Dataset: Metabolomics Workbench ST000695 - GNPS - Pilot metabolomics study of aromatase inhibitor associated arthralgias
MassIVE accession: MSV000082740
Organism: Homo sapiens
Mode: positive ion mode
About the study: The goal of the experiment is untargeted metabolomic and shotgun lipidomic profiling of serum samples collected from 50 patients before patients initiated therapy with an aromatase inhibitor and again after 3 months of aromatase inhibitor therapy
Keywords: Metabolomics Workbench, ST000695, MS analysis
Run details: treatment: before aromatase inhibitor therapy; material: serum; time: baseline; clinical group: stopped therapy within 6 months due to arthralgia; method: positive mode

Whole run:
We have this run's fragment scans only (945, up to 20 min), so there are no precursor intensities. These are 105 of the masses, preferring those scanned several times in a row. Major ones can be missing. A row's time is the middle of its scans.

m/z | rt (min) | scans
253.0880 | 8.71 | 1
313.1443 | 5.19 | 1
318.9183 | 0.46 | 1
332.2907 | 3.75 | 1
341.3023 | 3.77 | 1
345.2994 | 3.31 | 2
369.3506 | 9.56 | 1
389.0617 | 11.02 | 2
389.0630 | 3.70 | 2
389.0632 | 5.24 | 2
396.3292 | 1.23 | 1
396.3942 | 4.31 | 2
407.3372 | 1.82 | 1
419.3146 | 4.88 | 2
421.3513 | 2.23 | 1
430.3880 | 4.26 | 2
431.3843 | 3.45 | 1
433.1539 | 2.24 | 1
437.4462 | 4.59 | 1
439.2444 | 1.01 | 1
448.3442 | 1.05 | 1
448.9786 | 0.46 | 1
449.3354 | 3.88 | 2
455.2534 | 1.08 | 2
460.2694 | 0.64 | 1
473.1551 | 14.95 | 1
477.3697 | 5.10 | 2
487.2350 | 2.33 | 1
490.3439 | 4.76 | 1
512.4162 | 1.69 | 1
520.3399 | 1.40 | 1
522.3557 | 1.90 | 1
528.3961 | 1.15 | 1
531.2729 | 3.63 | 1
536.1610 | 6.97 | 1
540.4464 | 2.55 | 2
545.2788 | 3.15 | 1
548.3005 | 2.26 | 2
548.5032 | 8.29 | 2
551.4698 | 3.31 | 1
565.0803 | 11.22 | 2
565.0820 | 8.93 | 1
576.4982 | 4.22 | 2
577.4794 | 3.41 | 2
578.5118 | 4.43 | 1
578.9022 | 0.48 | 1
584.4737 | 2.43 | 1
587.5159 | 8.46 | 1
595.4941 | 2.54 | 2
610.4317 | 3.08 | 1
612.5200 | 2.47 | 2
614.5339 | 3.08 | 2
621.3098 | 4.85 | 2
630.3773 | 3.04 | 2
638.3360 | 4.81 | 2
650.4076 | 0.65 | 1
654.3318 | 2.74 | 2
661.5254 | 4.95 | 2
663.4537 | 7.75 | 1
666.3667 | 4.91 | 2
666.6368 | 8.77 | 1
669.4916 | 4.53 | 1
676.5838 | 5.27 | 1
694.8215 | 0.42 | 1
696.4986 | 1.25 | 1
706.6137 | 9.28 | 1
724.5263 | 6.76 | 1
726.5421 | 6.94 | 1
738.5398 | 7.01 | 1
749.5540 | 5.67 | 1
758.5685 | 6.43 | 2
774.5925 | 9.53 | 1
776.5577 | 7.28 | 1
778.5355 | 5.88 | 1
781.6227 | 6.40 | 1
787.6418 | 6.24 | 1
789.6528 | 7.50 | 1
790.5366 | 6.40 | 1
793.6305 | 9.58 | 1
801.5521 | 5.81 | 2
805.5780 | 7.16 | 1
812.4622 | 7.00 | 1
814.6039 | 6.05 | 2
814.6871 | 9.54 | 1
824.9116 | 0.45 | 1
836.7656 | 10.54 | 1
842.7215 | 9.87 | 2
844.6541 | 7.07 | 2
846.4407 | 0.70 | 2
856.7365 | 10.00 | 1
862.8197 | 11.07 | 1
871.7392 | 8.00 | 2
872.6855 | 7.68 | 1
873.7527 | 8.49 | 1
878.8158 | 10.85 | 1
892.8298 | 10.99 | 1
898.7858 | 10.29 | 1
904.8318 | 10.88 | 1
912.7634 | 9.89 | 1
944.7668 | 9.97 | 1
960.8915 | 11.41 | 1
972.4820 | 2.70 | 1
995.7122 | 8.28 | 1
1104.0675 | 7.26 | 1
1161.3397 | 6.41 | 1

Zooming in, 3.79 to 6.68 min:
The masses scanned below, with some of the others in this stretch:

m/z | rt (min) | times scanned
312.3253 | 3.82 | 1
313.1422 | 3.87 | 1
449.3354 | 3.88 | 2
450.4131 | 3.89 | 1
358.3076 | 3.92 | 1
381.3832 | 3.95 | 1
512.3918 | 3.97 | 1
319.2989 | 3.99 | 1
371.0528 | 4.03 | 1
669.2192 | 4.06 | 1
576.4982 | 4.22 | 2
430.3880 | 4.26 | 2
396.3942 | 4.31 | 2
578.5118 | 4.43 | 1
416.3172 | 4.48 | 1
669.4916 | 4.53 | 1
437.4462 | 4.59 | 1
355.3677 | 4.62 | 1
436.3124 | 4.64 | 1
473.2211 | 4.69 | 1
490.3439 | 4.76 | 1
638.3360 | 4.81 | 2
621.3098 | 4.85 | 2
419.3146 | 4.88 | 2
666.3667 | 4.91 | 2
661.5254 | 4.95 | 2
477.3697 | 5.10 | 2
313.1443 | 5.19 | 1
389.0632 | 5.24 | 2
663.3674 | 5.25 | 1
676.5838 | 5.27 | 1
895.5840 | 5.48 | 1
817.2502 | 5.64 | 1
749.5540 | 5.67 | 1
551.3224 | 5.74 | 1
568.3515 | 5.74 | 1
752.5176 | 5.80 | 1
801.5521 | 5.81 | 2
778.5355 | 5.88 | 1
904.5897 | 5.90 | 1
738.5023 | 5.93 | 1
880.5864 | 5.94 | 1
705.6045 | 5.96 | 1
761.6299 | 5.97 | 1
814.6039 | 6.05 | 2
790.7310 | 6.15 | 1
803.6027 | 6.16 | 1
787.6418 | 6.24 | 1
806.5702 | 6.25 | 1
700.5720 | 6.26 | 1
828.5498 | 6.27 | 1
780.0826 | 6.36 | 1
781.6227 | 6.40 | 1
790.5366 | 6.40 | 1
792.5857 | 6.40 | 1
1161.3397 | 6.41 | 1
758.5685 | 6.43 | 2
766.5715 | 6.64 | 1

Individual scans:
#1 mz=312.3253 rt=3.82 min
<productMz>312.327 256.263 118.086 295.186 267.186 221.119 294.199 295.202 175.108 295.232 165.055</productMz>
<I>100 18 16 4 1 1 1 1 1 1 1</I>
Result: Best ion formula, uncertain: C20H42NO+. The call may need more than this one scan.

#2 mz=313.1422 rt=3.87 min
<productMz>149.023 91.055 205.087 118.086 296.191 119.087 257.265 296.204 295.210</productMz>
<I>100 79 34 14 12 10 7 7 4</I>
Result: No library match. No confident formula. Fragments with one fitting formula: 118.086 C5H12NO2+, 91.055 C7H7+. Commonly read as 91.055 (benzyl or tropylium), though other structures fit.

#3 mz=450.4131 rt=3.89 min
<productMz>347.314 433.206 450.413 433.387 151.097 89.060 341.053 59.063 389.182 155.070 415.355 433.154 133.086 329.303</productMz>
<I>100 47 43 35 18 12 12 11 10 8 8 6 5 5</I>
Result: Ion C25H56NO5+, likely [M+NH4]+ of C25H52O5; structure open. Confidence 0.79.
Peaks:
- 151.097 C6H15O4+
- 347.314 C20H43O4+
- 433.387 C25H53O5+ loss of NH3
- 450.413 precursor

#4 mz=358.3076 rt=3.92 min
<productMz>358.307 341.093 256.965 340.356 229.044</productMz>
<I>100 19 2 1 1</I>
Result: The ion is C22H41NNaO+. Another ion of the same compound would help confirm this.

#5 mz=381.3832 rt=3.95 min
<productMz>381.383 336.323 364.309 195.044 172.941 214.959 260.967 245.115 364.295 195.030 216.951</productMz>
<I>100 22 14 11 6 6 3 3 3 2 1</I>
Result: Best ion formula, uncertain: C24H49N2O+.

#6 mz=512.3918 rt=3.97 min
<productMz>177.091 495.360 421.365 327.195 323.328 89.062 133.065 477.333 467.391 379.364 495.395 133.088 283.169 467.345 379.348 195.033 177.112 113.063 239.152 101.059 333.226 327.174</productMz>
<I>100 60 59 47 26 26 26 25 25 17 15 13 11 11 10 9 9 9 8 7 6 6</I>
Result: Best ion formula, uncertain: C29H54NO6+. A better scan would help confirm this.

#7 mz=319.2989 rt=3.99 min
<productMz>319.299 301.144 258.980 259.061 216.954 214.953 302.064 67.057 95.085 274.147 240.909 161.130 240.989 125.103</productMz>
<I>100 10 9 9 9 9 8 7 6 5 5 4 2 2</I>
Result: Best ion formula, uncertain: C22H39O+. A better scan would help confirm this.

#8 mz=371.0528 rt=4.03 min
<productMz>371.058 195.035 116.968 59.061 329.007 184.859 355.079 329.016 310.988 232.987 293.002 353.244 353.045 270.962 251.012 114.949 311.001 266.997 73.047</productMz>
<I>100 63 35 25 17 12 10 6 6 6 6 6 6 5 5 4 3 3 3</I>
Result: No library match. No confident formula. Neutral losses: C3H6 to 329.007. Fragments with one fitting formula: 59.061 C2H7N2+.

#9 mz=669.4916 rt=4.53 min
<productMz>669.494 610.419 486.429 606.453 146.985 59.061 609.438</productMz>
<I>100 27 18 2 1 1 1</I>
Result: Tentatively the lipid SM 30:1;O2 (C35H71N2O6P, [M+Na]+). Confidence 0.53.
Peaks:
- 59.061 C2H7N2+
- 146.985 C4H4O4P+
- 609.438 C32H63N2NaO5P+ loss of C3H8O
- 610.419 C32H62NNaO6P+ loss of C3H9N
- 669.494 precursor

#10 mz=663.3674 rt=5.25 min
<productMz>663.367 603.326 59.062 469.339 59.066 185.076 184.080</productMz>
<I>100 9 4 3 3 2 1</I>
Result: Best ion formula, uncertain: C35H57N2O6P2+. Another ion of the same compound would help confirm this. Confidence 0.73.
Peaks:
- 603.326 C33H51NO5P2+•
- 663.367 precursor

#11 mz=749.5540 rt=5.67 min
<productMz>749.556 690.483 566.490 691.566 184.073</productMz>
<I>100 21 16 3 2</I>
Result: Ion C41H79N2NaO6P+, likely [M+Na]+ of C41H79N2O6P; structure open. Confidence 0.99. Class: Sphingolipids.
Peaks:
- 690.483 C38H70NNaO6P+ loss of C3H9N
- 749.556 precursor

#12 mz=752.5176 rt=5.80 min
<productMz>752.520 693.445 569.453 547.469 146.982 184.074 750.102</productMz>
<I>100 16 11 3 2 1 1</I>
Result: Ion C40H76NNaO8P+, likely [M+Na]+ of C40H76NO8P; structure open. Confidence 0.98. Class: Glycerophospholipids.
Peaks:
- 146.982 C2H5NaO4P+
- 693.445 C37H67NaO8P+ loss of C3H9N
- 752.520 precursor

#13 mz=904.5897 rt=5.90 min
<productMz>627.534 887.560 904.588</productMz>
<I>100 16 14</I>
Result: Ion C47H87NO13P+, likely [M+NH4]+ of C47H83O13P; structure open. Confidence 0.99. Class: Glycerophospholipids.
Peaks:
- 627.534 C41H71O4+
- 887.560 C47H84O13P+ loss of NH3
- 904.588 precursor

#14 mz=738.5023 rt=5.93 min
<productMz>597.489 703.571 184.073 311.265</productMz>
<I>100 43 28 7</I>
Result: Best ion formula, uncertain: C41H73NO8P+. Confidence 0.85. Class: Glycerophospholipids.
Peaks:
- 184.073 C5H15NO4P+
- 597.489 C39H65O4+

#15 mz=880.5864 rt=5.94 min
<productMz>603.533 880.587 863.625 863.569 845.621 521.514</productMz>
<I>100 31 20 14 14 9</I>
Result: [M+NH4]+ of PI 36:2, C45H83O13P (rule-based lipid annotation). Only the total of carbons and double bonds is known.
Peaks:
- 603.533 C39H71O4+
- 863.569 C45H84O13P+ loss of NH3
- 880.587 precursor

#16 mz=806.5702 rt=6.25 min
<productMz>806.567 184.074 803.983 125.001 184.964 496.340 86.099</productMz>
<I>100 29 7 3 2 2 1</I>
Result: phosphatidylcholine; PC 38:6; C46H80NO8P; [M+H]+.
Peaks:
- 184.074 C5H15NO4P+
- 806.567 precursor

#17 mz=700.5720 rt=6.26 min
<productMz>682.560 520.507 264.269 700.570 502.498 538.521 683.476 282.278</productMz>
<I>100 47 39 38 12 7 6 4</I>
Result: HexCer 18:1;O2/16:0, C40H77NO8, [M+H]+; hexosylceramide by its class-specific fragments.
Peaks:
- 264.269 C18H34N+
- 282.278 C18H36NO+
- 502.498 C34H64NO+
- 520.507 C34H66NO2+
- 538.521 C34H68NO3+
- 682.560 C40H76NO7+ loss of H2O
- 700.570 precursor

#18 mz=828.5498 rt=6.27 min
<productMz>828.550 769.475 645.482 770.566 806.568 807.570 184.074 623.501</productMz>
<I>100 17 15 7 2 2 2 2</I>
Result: Elutes with scan 16, and together they fit one molecule, C46H80NO8P, as [M+H]+ there and [M+Na]+ here. That would make the ion C46H80NNaO8P+.
Peaks:
- 769.475 C43H71NaO8P+ loss of C3H9N
- 828.550 precursor

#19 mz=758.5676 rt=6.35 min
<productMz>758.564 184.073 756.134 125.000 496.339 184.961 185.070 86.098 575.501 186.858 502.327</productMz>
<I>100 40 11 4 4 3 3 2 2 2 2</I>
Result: [M+H]+ of PC 34:2, C42H80NO8P (rule-based lipid annotation).
Peaks:
- 86.098 C5H12N+
- 125.000 C2H6O4P+
- 184.073 C5H15NO4P+
- 496.339 C24H51NO7P+
- 502.327 C26H49NO6P+
- 575.501 C37H67O4+
- 758.564 precursor

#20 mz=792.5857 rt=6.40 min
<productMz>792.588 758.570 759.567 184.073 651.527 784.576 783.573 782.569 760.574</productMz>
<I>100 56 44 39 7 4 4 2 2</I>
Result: [M+H]+ of PC O-38:6, C46H82NO7P (rule-based lipid annotation). Sum composition; the individual chains are not resolved.
Peaks:
- 184.073 C5H15NO4P+
- 792.588 precursor

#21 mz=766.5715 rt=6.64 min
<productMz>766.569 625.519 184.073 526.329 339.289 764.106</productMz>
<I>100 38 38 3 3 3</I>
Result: [M+H]+ of PC O-36:5, C44H80NO7P (rule-based lipid annotation).
Peaks:
- 184.073 C5H15NO4P+
- 339.289 C21H39O3+
- 526.329 C28H49NO6P+
- 766.569 precursor

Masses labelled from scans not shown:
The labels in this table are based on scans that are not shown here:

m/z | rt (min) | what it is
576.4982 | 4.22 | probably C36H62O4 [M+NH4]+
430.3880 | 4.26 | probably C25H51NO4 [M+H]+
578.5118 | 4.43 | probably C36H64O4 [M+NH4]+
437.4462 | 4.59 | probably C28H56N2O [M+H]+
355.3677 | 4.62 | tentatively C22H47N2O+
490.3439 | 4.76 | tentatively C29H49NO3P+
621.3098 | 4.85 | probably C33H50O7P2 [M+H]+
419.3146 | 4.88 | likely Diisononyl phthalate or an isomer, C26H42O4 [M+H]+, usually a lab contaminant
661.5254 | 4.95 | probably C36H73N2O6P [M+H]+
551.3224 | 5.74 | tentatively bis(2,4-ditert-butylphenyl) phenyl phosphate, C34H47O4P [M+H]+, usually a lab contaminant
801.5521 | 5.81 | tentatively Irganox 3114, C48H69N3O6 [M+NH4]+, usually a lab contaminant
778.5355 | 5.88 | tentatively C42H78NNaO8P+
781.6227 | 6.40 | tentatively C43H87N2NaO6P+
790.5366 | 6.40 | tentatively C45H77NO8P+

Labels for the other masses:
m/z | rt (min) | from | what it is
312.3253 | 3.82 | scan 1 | tentatively C20H42NO+
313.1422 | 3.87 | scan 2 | not assigned
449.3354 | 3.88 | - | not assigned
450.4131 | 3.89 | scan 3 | probably C25H52O5 [M+NH4]+
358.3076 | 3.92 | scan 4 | probably C22H41NNaO+
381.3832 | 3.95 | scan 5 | tentatively C24H49N2O+
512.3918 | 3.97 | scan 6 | tentatively C29H54NO6+
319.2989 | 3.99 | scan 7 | tentatively C22H39O+
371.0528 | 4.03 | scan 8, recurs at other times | not assigned (perhaps background, or a peak's tail)
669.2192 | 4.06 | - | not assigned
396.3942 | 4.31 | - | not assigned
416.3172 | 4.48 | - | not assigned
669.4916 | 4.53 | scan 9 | tentatively SM 30:1;O2, C35H71N2O6P [M+Na]+
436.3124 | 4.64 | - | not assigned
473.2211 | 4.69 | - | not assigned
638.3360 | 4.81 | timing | probably [M+NH4]+ of the molecule that gives 621.3098 (C33H50O7P2)
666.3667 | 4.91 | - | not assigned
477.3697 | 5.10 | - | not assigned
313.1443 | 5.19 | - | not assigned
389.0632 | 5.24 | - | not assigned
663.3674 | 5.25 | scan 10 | tentatively C35H57N2O6P2+
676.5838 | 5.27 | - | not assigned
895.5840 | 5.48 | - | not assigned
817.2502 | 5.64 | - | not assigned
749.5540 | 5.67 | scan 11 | probably C41H79N2O6P [M+Na]+
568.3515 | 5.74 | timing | probably [M+NH4]+ of the molecule that gives 551.3224 (tentatively bis(2,4-ditert-butylphenyl) phenyl phosphate), usually a lab contaminant
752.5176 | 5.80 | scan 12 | probably C40H76NO8P [M+Na]+
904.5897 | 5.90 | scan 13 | probably C47H83O13P [M+NH4]+
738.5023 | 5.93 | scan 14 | tentatively C41H73NO8P+
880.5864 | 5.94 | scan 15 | PI 36:2, C45H83O13P [M+NH4]+
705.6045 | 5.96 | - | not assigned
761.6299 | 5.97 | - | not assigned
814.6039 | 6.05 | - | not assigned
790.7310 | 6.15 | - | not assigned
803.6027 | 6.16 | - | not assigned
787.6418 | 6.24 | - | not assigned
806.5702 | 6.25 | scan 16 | PC 38:6, C46H80NO8P [M+H]+
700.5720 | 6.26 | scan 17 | HexCer 18:1;O2/16:0, C40H77NO8 [M+H]+
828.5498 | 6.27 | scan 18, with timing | probably [M+Na]+ of the molecule that gives 806.5702 (PC 38:6)
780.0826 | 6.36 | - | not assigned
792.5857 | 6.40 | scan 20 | PC O-38:6, C46H82NO7P [M+H]+
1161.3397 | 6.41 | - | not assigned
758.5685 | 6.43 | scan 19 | PC 34:2, C42H80NO8P [M+H]+
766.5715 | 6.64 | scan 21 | PC O-36:5, C44H80NO7P [M+H]+

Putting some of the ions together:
- At 4.85 min, 2 masses probably come from one molecule, C33H50O7P2: 621.3098 [M+H]+ and 638.3360 [M+NH4]+.
- At 5.74 min, 2 masses probably come from one molecule, tentatively bis(2,4-ditert-butylphenyl) phenyl phosphate (C34H47O4P), usually a lab contaminant: 551.3224 [M+H]+ and 568.3515 [M+NH4]+.
- At 6.25 min, 2 masses probably come from one molecule, PC 38:6 (C46H80NO8P): 806.5702 [M+H]+ and 828.5498 [M+Na]+.